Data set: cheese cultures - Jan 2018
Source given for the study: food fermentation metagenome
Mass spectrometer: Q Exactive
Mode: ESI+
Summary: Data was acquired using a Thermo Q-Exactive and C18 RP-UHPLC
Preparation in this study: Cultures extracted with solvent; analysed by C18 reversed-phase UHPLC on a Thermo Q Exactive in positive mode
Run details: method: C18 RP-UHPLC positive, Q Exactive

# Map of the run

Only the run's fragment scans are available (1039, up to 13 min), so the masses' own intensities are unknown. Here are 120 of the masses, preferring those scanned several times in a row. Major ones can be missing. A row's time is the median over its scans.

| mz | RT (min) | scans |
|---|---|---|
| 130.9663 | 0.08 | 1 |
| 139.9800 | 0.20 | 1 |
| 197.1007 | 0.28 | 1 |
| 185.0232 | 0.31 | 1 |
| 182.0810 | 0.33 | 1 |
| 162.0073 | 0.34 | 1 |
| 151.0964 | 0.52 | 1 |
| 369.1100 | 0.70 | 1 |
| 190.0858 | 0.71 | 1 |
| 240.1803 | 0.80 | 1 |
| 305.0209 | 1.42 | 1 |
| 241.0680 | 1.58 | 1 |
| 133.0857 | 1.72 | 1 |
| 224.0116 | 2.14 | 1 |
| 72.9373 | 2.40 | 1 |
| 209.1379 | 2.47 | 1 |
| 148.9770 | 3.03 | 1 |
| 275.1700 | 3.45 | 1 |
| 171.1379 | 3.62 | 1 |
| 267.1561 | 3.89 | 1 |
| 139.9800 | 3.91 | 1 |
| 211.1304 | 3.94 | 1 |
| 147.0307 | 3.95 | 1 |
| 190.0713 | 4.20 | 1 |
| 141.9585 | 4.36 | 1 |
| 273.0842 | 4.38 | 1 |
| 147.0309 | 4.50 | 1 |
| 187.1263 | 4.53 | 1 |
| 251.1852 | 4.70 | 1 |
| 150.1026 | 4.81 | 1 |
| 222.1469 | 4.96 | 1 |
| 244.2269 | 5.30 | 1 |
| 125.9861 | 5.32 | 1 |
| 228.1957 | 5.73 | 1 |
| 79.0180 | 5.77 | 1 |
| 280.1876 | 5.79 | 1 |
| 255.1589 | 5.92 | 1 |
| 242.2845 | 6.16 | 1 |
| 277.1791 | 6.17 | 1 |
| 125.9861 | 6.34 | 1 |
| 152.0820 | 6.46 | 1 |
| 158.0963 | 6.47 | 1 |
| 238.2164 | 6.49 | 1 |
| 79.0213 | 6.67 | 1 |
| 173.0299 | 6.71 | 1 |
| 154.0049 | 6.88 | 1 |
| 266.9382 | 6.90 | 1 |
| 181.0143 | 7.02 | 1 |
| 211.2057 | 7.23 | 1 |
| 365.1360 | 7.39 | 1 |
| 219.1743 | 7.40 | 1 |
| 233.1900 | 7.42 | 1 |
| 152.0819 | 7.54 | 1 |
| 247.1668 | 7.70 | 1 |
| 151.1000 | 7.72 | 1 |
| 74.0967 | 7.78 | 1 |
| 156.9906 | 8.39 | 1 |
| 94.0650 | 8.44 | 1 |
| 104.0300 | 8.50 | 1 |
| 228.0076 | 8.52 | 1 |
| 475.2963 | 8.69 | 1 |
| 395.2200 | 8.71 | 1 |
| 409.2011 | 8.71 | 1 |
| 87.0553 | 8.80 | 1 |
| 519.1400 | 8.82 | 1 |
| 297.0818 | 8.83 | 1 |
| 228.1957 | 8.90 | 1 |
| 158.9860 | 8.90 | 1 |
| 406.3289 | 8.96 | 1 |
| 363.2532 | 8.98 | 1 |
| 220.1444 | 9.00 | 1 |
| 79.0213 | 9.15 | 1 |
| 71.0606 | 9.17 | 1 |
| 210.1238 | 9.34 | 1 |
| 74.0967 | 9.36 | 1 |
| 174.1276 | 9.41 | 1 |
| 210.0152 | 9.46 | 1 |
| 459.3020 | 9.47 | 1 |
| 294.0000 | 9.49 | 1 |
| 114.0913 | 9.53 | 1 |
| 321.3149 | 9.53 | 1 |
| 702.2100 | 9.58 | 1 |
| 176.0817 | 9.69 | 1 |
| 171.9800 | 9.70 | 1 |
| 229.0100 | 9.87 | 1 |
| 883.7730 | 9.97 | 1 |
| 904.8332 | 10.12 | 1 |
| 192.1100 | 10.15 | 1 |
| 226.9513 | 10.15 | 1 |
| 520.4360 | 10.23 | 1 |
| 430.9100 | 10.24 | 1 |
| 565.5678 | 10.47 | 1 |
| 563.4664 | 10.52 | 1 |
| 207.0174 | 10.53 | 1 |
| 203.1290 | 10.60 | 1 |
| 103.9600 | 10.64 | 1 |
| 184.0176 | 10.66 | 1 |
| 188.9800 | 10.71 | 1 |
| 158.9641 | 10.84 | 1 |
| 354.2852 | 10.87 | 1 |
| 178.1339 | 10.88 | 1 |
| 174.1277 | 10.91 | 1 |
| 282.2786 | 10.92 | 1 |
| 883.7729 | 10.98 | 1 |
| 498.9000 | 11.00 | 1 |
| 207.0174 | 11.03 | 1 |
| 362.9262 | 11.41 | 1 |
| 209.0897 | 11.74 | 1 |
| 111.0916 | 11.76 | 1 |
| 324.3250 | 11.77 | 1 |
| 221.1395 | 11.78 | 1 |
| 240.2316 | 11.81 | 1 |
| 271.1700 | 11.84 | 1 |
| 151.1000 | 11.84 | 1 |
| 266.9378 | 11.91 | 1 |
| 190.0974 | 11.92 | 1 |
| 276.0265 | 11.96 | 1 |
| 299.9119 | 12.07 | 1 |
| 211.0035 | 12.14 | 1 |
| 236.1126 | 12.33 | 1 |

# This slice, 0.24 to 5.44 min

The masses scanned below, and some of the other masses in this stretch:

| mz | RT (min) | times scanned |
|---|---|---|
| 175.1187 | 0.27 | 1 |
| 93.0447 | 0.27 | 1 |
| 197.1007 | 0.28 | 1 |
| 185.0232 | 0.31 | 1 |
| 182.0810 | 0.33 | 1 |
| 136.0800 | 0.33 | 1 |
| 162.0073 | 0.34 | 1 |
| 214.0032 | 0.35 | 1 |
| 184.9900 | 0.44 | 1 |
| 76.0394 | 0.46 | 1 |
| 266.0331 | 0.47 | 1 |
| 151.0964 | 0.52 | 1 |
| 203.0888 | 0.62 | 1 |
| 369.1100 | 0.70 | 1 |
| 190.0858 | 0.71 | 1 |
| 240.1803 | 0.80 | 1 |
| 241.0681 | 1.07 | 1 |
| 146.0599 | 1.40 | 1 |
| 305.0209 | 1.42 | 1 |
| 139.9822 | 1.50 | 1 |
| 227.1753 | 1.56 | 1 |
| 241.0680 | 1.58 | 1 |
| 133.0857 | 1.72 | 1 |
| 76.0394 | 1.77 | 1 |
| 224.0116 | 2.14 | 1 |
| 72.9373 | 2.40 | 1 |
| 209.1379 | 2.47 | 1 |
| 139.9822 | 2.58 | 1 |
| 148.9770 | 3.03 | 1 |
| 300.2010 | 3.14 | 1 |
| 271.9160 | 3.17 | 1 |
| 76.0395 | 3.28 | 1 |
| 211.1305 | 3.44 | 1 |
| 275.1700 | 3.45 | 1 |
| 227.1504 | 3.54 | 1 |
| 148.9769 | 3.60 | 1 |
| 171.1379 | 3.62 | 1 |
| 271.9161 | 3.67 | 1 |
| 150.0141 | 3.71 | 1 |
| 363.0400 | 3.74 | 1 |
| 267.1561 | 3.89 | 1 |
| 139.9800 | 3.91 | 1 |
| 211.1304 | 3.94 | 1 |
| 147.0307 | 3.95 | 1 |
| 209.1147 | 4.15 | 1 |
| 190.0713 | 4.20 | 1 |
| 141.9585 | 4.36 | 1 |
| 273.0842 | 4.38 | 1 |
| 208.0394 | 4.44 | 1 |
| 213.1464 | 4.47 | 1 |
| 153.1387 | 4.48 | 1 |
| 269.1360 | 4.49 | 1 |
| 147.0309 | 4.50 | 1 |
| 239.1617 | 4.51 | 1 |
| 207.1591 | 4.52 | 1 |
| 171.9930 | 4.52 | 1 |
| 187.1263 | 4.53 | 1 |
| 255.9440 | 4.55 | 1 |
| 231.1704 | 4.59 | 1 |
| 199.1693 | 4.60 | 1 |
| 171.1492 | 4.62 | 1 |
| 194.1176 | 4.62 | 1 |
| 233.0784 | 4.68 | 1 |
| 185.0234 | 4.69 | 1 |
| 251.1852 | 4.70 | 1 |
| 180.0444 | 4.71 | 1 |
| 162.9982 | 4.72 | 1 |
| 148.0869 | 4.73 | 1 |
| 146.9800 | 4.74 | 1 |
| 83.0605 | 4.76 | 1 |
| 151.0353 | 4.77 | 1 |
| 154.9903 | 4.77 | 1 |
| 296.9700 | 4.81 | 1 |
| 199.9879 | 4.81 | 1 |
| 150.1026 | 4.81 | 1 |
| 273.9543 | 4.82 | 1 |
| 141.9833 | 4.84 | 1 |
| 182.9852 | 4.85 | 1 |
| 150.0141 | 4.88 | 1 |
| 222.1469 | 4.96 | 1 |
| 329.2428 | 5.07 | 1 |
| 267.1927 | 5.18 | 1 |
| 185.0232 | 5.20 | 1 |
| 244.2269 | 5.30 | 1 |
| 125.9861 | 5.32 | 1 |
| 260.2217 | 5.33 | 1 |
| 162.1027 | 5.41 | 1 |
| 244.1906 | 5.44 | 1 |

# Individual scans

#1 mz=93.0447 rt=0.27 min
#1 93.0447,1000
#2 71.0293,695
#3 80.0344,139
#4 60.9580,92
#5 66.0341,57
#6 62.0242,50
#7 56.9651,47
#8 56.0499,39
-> Best ion formula, uncertain: C5H5N2+. Another ion of the same compound would help confirm this.

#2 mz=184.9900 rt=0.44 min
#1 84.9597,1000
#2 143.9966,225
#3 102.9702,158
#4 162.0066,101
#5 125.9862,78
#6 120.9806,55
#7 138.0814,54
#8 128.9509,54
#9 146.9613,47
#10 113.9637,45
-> Likely inorganic or metal-containing ion.

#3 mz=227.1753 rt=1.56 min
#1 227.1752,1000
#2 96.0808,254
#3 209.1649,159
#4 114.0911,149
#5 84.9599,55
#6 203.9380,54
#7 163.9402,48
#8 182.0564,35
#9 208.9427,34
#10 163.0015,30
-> Composition C12H23N2O2+; not identified further. A better scan would help confirm this.
Annotated peaks:
  m/z 227.1752 precursor
  m/z 209.1649 C12H21N2O+
  m/z 114.0911 C6H12NO+
  m/z 96.0808 C6H10N+

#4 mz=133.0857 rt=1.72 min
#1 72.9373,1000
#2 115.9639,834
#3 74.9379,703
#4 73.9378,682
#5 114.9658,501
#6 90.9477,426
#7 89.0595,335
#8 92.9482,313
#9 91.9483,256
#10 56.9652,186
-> C6H13O3+; most likely C6H12O3 as [M+H]+. No structure assigned. Much of the strong signal is not assigned to this ion.

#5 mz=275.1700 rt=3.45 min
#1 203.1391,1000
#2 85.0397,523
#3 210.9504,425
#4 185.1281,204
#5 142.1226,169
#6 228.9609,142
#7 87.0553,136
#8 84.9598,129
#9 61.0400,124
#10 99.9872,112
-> No formula scored well. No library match.

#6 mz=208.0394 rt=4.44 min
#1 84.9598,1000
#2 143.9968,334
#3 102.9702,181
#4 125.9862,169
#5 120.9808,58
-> Probably not a sample metabolite as such: calcium adduct ion, CaC7H10N3O2+.

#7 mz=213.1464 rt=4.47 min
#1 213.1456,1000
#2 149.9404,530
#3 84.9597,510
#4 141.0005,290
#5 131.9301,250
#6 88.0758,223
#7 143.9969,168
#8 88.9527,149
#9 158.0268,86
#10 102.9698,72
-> No formula scored well. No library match.

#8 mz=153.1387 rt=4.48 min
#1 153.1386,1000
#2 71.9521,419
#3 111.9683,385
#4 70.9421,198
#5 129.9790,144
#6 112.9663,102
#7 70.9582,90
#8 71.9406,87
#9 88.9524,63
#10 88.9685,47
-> Best ion formula, uncertain: C9H17N2+. Another ion of the same compound would help confirm this. Much of the strong signal is not assigned to this ion.

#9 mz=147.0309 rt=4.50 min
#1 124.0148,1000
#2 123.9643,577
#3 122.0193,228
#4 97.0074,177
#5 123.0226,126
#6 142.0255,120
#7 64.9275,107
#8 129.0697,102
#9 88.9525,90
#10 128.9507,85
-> No formula scored well. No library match.

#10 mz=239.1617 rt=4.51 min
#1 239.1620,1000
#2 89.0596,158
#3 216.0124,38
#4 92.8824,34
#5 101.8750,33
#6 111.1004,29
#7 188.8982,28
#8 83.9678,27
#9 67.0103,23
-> Best ion formula, uncertain: C12H24NaO3+. Another ion of the same compound would help confirm this.

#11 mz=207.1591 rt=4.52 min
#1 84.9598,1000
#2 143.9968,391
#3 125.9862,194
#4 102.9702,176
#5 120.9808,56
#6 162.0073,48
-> Best ion formula, uncertain: C10H23O4+. The call may need more than this one scan. Much of the strong signal is not assigned to this ion.

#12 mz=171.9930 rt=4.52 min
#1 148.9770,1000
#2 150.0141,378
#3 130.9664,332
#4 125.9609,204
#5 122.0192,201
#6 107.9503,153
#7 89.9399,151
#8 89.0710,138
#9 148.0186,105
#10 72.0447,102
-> Likely inorganic or metal-containing ion.

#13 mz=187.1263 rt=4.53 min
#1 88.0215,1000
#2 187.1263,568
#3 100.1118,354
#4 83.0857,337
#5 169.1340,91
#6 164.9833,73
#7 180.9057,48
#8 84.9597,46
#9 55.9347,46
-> C9H19N2S+; most likely C9H18N2S as [M+H]+. No structure assigned.
Annotated peaks:
  m/z 187.1263 precursor
  m/z 100.1118 C6H14N+
  m/z 88.0215 C3H6NS+
  m/z 83.0857 C6H11+
Structure candidates for C9H18N2S [M+H]+, most likely first:
  1-ethyl-3-(2-propylcyclopropyl)thiourea, CCCC1CC1NC(=S)NCC 0.09
  3-butyl-2,3,6,7-tetrahydro-1,4-thiazepin-5-amine, CCCCC1CSCCC(N)=N1 0.05
  something else 0.86

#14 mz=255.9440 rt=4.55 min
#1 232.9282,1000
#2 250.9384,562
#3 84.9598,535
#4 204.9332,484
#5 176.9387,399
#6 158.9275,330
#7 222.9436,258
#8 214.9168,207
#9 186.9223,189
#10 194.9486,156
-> Likely inorganic or metal-containing ion.

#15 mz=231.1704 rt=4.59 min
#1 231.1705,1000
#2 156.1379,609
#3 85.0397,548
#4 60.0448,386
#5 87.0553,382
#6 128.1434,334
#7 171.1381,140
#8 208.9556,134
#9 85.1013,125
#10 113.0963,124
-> C11H23N2O3+; most likely C11H22N2O3 as [M+H]+. No structure assigned.
Annotated peaks:
  m/z 231.1705 precursor
  m/z 171.1381 C10H19O2+
  m/z 156.1379 C9H18NO+
  m/z 128.1434 C8H18N+
  m/z 113.0963 C7H13O+
  m/z 87.0553 C3H7N2O+
  m/z 85.1013 C6H13+
  m/z 85.0397 C3H5N2O+
  m/z 60.0448 C2H6NO+

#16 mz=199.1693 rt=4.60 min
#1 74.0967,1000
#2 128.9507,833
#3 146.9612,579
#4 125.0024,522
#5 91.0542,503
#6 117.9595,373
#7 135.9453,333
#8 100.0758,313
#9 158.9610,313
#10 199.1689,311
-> C12H23O2+; most likely C12H22O2 as [M+H]+. No structure assigned. Much of the strong signal is not assigned to this ion.

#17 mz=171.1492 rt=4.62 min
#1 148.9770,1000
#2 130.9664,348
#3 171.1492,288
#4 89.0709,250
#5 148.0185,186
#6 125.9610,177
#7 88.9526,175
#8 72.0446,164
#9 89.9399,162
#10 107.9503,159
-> Best ion formula, uncertain: C9H19N2O+. Much of the strong signal is not assigned to this ion.

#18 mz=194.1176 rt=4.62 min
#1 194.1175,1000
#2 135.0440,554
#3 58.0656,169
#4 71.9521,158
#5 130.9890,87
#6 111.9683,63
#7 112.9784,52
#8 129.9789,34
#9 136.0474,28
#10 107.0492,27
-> C11H16NO2+; most likely C11H16NO2 as [M]+. No structure assigned.
Annotated peaks:
  m/z 194.1175 precursor
  m/z 135.0440 C8H7O2+
  m/z 107.0492 C7H7O+
  m/z 58.0656 C3H8N+
Structure candidates for C11H16NO2 [M]+, most likely first:
  (4-carboxyphenyl)methyl-trimethylazanium, C[N+](C)(C)Cc1ccc(C(=O)O)cc1 0.48
  (3-carboxyphenyl)methyl-trimethylazanium, C[N+](C)(C)Cc1cccc(C(=O)O)c1 0.03
  something else 0.49

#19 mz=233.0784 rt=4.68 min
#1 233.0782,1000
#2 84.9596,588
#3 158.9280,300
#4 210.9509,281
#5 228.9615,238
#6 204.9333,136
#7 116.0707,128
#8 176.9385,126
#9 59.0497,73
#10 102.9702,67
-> Likely inorganic or metal-containing ion.

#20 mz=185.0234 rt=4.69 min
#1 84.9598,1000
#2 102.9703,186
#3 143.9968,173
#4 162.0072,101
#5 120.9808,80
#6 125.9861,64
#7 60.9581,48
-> Probably not a sample metabolite as such: calcium adduct ion, CaC5H9N2O3+.

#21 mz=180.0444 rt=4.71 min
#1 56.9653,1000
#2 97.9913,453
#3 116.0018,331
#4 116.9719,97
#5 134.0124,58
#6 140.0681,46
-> Probably not a sample metabolite as such: calcium adduct ion, CaC6H10N3O+.

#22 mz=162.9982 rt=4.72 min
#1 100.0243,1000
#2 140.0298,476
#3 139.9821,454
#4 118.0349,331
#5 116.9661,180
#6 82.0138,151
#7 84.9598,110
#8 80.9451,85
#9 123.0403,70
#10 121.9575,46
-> Likely inorganic or metal-containing ion. A better scan would help confirm this.

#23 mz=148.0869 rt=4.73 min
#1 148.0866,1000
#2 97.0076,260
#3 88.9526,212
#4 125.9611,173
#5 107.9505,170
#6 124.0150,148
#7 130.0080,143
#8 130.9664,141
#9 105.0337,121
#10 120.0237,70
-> Best ion formula, uncertain: C8H10N3+. Another ion of the same compound would help confirm this. Much of the strong signal is not assigned to this ion.

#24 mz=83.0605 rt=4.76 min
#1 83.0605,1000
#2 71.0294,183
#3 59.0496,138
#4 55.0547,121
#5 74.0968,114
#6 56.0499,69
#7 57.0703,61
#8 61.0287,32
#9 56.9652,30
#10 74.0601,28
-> Best ion formula, uncertain: C4H7N2+.

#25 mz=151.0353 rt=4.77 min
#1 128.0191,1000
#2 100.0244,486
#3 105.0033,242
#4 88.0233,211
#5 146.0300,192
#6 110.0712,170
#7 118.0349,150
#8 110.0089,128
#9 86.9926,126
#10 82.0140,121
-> Probably not a sample metabolite as such: magnesium adduct ion, MgC5H7N2O2+.

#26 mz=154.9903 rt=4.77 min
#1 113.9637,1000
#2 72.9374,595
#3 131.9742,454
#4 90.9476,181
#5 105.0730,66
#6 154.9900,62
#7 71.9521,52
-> Likely inorganic or metal-containing ion.

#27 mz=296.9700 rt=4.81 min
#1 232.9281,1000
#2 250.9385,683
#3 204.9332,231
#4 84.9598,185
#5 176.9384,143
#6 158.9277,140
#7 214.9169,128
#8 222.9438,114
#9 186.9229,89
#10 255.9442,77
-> Likely inorganic or metal-containing ion.

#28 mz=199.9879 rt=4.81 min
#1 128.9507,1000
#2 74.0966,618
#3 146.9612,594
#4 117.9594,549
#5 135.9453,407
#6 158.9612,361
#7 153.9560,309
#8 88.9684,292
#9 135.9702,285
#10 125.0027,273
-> Likely inorganic or metal-containing ion.

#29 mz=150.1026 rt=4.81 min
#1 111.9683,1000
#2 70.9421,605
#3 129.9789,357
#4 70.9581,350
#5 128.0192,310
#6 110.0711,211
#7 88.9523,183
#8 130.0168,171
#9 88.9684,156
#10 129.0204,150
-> No formula scored well. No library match.

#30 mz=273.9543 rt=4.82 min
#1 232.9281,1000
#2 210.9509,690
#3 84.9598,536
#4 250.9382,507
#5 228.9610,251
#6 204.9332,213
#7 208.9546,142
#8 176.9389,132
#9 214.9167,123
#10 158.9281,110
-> Likely inorganic or metal-containing ion.

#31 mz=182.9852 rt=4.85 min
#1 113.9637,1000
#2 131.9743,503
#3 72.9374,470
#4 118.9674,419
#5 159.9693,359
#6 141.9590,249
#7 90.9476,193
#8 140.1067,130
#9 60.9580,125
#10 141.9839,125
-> Likely inorganic or metal-containing ion.

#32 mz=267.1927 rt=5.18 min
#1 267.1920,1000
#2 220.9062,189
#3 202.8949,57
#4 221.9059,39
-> Best ion formula, uncertain: C14H28NaO3+. Another ion of the same compound would help confirm this.

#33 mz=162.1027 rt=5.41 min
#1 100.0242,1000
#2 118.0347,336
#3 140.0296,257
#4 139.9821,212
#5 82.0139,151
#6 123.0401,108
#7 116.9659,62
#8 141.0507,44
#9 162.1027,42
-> Best ion formula, uncertain: C9H12N3+. The call may need more than this one scan. Much of the strong signal is not assigned to this ion.

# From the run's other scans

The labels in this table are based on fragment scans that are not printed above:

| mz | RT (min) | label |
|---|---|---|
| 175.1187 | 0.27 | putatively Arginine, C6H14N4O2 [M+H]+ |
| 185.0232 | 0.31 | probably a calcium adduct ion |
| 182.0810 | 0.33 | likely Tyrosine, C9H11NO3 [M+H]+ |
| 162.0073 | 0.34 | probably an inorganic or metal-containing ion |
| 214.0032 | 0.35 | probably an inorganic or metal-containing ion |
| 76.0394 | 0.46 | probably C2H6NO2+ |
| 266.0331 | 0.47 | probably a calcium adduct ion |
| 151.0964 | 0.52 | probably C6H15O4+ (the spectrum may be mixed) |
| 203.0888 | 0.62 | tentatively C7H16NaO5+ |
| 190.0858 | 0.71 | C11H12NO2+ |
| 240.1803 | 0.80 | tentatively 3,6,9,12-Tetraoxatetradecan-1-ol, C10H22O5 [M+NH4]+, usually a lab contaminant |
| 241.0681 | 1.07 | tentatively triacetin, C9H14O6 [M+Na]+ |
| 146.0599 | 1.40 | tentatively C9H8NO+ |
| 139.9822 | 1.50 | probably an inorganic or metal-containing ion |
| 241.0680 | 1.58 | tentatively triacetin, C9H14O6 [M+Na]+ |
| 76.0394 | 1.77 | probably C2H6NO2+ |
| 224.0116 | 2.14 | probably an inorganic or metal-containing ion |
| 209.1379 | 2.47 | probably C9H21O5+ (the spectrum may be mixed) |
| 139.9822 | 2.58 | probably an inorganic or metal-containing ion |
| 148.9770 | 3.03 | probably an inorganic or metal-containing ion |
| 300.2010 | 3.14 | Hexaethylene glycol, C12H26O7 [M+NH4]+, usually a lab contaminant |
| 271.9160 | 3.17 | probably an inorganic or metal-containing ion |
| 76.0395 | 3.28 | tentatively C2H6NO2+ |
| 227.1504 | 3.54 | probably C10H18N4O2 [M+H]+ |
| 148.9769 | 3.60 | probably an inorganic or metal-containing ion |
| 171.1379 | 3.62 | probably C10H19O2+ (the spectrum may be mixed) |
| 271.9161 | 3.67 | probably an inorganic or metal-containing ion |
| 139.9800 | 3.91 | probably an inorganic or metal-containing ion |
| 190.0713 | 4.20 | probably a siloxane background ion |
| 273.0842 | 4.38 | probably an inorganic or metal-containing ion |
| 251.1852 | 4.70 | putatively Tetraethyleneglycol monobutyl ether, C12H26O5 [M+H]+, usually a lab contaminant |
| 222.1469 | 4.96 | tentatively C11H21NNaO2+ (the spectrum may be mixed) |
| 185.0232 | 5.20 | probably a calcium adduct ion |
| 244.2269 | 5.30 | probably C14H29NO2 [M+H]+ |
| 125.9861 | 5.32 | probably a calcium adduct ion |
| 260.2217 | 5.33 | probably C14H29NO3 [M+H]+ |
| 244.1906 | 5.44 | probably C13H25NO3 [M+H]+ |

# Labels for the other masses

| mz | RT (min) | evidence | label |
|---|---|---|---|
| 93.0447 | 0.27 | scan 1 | tentatively C5H5N2+ |
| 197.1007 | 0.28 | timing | probably [M+Na]+ of the molecule that gives 175.1187 (putatively Arginine) |
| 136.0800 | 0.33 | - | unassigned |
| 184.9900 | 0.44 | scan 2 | probably an inorganic or metal-containing ion |
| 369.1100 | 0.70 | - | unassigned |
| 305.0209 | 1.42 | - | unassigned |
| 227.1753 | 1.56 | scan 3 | probably C12H23N2O2+ |
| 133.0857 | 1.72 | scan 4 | probably C6H12O3 [M+H]+ (the spectrum may be mixed) |
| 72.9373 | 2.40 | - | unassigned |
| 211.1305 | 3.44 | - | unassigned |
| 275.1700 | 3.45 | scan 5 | unassigned |
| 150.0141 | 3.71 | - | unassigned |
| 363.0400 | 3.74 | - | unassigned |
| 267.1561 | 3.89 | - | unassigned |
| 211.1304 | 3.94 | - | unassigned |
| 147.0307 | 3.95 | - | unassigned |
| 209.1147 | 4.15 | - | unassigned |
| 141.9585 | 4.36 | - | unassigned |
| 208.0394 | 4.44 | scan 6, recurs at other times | probably a calcium adduct ion (perhaps background, or a peak's tail) |
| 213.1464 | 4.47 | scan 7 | unassigned |
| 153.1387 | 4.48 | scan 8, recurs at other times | tentatively C9H17N2+ (the spectrum may be mixed) (perhaps background, or a peak's tail) |
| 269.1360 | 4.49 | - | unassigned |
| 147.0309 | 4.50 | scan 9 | unassigned |
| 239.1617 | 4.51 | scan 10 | tentatively C12H24NaO3+ |
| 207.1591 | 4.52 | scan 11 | tentatively C10H23O4+ (the spectrum may be mixed) |
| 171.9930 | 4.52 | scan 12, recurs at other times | probably an inorganic or metal-containing ion (perhaps background, or a peak's tail) |
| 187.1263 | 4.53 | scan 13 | probably C9H18N2S [M+H]+ |
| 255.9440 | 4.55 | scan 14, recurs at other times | probably an inorganic or metal-containing ion (perhaps background, or a peak's tail) |
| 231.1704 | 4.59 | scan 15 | probably C11H22N2O3 [M+H]+ |
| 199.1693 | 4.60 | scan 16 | probably C12H22O2 [M+H]+ (the spectrum may be mixed) |
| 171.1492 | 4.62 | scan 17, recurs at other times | tentatively C9H19N2O+ (the spectrum may be mixed) (perhaps background, or a peak's tail) |
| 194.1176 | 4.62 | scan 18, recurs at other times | probably C11H16NO2 [M]+ (perhaps background, or a peak's tail) |
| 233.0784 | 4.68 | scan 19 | probably an inorganic or metal-containing ion |
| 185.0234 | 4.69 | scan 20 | probably a calcium adduct ion |
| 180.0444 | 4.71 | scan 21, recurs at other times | probably a calcium adduct ion (perhaps background, or a peak's tail) |
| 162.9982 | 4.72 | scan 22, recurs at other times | probably an inorganic or metal-containing ion (perhaps background, or a peak's tail) |
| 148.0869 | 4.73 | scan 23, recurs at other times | tentatively C8H10N3+ (the spectrum may be mixed) (perhaps background, or a peak's tail) |
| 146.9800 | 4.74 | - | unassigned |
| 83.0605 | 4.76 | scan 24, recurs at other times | tentatively C4H7N2+ (perhaps background, or a peak's tail) |
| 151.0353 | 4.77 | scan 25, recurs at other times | probably a magnesium adduct ion (perhaps background, or a peak's tail) |
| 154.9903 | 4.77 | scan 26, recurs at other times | probably an inorganic or metal-containing ion (perhaps background, or a peak's tail) |
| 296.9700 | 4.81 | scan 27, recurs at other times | probably an inorganic or metal-containing ion (perhaps background, or a peak's tail) |
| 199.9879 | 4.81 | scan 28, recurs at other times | probably an inorganic or metal-containing ion (perhaps background, or a peak's tail) |
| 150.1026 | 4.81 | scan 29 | unassigned |
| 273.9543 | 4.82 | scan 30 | probably an inorganic or metal-containing ion |
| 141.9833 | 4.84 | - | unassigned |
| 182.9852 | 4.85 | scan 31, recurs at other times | probably an inorganic or metal-containing ion (perhaps background, or a peak's tail) |
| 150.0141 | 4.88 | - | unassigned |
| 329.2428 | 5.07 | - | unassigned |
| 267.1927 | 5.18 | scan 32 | tentatively C14H28NaO3+ |
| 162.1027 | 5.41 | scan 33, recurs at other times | tentatively C9H12N3+ (the spectrum may be mixed) (perhaps background, or a peak's tail) |

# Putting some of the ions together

- At 0.27 min, 2 masses probably come from one molecule, putatively Arginine (C6H14N4O2): 175.1187 [M+H]+ and 197.1007 [M+Na]+.